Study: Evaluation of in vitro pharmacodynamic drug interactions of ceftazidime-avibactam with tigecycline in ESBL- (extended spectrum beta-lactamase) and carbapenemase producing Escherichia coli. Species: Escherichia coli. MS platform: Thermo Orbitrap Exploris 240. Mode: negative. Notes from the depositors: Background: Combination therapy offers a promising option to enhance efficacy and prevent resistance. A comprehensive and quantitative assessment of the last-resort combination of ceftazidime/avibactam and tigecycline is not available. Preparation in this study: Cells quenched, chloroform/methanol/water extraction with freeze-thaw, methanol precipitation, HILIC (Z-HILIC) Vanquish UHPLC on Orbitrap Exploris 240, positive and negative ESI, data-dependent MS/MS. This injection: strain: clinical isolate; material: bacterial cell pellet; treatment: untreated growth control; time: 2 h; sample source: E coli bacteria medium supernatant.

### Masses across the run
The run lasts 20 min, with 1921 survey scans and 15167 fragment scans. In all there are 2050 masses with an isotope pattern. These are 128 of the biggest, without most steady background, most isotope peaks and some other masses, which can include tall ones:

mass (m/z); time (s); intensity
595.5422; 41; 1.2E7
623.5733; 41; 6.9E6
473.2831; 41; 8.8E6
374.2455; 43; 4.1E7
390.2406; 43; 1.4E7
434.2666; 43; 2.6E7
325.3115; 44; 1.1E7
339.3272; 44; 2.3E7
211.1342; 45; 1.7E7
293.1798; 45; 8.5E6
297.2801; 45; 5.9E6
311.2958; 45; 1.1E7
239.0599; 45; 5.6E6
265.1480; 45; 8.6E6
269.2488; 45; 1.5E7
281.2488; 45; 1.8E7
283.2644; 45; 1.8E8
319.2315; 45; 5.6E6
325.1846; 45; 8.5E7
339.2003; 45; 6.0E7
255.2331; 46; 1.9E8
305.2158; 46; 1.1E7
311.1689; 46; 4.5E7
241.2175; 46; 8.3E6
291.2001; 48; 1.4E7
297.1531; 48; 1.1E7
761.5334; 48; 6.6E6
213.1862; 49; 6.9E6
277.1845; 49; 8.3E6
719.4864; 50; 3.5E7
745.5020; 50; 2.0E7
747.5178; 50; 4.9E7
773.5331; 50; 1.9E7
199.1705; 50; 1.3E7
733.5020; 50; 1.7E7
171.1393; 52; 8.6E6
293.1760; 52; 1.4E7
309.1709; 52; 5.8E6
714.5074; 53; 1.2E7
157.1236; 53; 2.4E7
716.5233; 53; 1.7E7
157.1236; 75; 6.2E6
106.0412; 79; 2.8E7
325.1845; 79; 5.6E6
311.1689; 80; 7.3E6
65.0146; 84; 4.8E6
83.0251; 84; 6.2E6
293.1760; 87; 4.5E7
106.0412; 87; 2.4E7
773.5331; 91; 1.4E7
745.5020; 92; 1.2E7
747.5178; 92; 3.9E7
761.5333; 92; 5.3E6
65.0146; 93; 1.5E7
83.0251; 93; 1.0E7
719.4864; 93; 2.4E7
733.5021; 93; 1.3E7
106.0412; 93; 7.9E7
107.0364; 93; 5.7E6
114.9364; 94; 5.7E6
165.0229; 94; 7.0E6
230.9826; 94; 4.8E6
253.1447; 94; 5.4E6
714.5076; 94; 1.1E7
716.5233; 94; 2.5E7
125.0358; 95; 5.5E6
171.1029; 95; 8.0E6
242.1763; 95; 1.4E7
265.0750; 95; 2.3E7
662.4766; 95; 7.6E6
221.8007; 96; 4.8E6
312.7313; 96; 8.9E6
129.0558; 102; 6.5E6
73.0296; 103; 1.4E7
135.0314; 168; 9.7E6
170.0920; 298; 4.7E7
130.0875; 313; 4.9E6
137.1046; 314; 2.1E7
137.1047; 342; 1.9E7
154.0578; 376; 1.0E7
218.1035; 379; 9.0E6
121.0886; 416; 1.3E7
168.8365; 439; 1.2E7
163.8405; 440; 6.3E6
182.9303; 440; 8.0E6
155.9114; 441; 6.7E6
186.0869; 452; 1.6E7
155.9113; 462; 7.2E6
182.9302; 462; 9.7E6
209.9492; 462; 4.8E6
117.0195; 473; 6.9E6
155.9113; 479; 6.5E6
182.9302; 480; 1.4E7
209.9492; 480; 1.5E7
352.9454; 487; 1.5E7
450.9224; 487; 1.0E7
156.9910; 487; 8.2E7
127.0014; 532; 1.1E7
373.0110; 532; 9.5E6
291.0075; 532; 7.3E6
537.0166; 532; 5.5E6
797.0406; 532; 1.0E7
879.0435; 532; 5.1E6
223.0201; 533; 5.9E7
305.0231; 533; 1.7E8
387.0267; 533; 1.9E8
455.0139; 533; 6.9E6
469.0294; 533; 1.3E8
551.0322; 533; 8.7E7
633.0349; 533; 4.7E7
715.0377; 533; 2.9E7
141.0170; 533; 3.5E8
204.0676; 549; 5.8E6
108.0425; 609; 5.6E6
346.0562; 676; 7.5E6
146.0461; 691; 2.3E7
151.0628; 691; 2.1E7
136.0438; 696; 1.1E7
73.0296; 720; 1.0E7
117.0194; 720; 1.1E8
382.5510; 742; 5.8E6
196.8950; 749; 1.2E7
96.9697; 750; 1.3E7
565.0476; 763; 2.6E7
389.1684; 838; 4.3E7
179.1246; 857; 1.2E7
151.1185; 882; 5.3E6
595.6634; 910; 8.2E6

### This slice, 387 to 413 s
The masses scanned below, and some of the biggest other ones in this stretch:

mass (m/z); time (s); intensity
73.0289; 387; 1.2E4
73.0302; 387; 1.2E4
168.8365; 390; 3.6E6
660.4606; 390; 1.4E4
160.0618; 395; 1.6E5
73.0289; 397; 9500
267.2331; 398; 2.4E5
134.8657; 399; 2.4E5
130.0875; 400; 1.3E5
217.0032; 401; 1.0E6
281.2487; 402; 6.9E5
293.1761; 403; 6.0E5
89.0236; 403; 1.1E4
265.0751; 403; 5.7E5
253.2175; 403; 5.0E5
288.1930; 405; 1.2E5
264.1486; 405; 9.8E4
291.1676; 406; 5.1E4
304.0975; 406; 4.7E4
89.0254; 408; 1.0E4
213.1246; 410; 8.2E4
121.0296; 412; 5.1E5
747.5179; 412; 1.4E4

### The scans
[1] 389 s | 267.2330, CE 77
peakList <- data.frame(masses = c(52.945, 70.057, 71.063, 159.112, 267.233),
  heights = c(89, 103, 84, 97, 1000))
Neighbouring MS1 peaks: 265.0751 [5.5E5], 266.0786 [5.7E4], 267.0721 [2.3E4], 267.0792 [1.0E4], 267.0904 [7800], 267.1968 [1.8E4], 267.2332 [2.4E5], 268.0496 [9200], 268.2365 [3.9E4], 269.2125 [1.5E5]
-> Ion formula probably C17H31O2-.

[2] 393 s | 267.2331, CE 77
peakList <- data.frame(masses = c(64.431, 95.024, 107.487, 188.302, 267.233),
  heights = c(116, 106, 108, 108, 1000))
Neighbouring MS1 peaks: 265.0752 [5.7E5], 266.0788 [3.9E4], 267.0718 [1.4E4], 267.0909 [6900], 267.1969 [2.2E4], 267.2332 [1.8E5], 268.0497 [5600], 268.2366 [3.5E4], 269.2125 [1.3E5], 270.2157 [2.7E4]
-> Ion formula probably C17H31O2-. This scan alone may not settle the call.

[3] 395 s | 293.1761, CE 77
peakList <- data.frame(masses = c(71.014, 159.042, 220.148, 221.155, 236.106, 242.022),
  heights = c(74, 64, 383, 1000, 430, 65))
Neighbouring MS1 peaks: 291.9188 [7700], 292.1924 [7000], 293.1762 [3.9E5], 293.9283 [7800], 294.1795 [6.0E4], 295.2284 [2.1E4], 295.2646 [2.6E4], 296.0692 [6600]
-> Formula only (level 4): ion C17H25O4-; adduct uncertain.

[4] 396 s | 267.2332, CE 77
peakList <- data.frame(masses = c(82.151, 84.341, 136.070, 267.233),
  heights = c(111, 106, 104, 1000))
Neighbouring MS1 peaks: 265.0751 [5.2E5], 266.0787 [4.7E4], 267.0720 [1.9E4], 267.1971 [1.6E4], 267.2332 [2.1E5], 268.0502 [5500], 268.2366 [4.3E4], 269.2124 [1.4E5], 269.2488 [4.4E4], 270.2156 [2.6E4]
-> Ion formula probably C17H31O2-. This scan alone may not settle the call.

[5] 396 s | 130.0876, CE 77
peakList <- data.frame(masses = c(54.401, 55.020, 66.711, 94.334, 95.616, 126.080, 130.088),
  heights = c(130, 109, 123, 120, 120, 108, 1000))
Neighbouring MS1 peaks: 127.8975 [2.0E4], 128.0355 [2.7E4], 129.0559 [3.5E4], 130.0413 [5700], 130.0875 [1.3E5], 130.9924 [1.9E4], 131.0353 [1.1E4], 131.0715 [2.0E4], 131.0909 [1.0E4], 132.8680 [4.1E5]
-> Ion formula C6H12NO2-; adduct and structure open. This scan alone may not settle the call.

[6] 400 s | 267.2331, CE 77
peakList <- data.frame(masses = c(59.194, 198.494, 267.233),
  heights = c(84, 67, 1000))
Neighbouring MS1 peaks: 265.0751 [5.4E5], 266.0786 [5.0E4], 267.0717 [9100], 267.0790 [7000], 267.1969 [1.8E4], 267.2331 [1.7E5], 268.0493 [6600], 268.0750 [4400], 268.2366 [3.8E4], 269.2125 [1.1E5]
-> Ion formula probably C17H31O2-. This scan alone may not settle the call.

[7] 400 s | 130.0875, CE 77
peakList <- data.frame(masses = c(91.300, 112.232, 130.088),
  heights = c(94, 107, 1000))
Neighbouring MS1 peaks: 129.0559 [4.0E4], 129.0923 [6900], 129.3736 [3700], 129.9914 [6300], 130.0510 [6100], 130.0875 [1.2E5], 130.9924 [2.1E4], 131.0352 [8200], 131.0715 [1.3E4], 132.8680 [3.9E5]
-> Ion formula C6H12NO2-; adduct and structure open. This scan alone may not settle the call.

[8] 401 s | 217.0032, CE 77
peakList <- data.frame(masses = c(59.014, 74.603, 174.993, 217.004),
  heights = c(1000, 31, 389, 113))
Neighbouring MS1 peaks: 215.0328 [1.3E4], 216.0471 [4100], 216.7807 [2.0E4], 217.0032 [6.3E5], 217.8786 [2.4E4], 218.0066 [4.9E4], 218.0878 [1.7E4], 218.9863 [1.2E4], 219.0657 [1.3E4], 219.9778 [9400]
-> Losses from the precursor: C2H2O to 174.993. C4H9O8S-; most likely C3H8O6S as [M+HCOO]-. No structure assigned. This ion alone may not settle the call.

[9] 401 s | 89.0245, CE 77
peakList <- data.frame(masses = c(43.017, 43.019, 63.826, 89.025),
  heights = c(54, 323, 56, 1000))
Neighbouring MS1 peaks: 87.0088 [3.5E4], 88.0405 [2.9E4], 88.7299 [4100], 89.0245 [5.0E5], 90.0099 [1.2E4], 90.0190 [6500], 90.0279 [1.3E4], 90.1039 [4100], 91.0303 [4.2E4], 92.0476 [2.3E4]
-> Losses from the precursor: CH2O2 to 43.019. Ion formula C3H5O3-; adduct and structure open. Class: Hydroxy acids and derivatives.

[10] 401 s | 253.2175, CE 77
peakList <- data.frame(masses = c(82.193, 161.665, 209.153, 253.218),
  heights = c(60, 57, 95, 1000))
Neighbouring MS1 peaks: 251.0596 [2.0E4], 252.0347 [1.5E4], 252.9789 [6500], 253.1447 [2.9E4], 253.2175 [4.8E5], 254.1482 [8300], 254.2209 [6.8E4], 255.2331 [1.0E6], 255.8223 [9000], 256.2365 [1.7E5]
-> Ion formula C16H29O2-; adduct and structure open. This scan alone may not settle the call.

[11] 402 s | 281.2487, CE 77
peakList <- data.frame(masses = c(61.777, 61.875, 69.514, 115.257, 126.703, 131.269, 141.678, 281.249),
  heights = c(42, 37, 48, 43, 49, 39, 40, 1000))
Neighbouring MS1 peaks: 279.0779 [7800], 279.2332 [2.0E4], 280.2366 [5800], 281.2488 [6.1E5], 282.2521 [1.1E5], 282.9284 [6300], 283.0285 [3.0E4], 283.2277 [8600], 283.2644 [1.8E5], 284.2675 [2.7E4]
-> Ion formula probably C18H33O2-. This scan alone may not settle the call.

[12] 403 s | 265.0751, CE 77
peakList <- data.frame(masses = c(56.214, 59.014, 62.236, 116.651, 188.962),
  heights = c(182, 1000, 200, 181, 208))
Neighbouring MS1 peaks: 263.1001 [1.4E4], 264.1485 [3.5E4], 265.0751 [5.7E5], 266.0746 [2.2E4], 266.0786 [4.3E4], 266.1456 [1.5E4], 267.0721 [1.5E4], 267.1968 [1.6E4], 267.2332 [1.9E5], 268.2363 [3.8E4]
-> C10H17O6S-; most likely C10H18O6S as [M-H]-. No structure assigned. This scan alone may not settle the call.

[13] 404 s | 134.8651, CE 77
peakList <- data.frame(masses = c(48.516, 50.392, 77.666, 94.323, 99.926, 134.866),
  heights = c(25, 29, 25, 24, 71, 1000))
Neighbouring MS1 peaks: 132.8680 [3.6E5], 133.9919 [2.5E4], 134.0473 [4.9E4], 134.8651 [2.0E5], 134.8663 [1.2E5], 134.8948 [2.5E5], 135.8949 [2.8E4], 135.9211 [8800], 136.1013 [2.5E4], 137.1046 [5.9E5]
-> Likely inorganic or metal-containing ion. This scan alone may not settle the call. The spectrum may be mixed.

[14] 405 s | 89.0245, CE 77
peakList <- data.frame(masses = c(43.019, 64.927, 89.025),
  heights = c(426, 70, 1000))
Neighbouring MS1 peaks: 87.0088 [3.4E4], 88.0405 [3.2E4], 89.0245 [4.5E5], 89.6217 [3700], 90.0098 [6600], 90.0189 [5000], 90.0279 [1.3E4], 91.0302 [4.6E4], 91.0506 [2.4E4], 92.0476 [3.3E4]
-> Ion formula C3H5O3-; adduct and structure open.

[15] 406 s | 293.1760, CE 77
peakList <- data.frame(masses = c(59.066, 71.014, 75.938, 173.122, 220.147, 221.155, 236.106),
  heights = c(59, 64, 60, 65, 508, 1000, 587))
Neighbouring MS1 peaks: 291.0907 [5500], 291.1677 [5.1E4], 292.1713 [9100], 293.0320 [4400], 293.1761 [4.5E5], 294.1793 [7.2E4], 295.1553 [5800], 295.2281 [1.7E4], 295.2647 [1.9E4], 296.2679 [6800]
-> Level 4: C17H25O4-.

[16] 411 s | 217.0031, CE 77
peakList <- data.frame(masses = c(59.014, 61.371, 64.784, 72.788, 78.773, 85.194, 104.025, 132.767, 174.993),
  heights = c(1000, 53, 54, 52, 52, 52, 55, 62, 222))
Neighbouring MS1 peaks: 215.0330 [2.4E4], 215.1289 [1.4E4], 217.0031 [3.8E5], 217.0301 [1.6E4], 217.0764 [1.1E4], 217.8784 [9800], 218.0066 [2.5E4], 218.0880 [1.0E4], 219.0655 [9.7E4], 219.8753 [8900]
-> Losses from the precursor: C2H2O to 174.993. C4H9O8S-; most likely C3H8O6S as [M+HCOO]-. No structure assigned. This ion alone may not settle the call.

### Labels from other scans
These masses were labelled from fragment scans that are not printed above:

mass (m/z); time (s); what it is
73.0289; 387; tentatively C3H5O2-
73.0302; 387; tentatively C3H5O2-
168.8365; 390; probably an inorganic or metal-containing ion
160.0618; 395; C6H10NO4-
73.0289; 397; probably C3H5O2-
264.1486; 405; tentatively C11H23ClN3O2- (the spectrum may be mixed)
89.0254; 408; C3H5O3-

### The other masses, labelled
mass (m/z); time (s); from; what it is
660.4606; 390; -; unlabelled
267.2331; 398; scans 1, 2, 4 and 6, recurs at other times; tentatively C17H31O2- (perhaps background, or a peak's tail)
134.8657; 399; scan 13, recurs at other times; probably an inorganic or metal-containing ion (perhaps background, or a peak's tail)
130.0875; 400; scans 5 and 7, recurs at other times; probably C6H12NO2- (perhaps background, or a peak's tail)
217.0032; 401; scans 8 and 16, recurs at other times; probably C3H8O6S [M+HCOO]- (perhaps background, or a peak's tail)
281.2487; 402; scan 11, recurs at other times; tentatively C18H33O2- (perhaps background, or a peak's tail)
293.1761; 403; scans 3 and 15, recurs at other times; C17H25O4- (perhaps background, or a peak's tail)
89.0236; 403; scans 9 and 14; C3H5O3-
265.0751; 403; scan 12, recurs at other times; probably C10H18O6S [M-H]- (perhaps background, or a peak's tail)
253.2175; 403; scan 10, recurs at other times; probably C16H29O2- (perhaps background, or a peak's tail)
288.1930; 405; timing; probably [M+CH3COO]- of the molecule that gives 264.1486 (tentatively C11H23N3O2)
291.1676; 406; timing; probably [M+NO3]- of the molecule that gives 264.1486 (tentatively C11H23N3O2)
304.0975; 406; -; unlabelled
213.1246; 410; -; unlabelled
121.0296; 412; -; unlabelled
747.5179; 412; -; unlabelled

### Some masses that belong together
- At 405 s, 3 masses probably come from one molecule, C11H23N3O2: 264.1486 [M+Cl]-, 288.1930 [M+CH3COO]- and 291.1676 [M+NO3]-.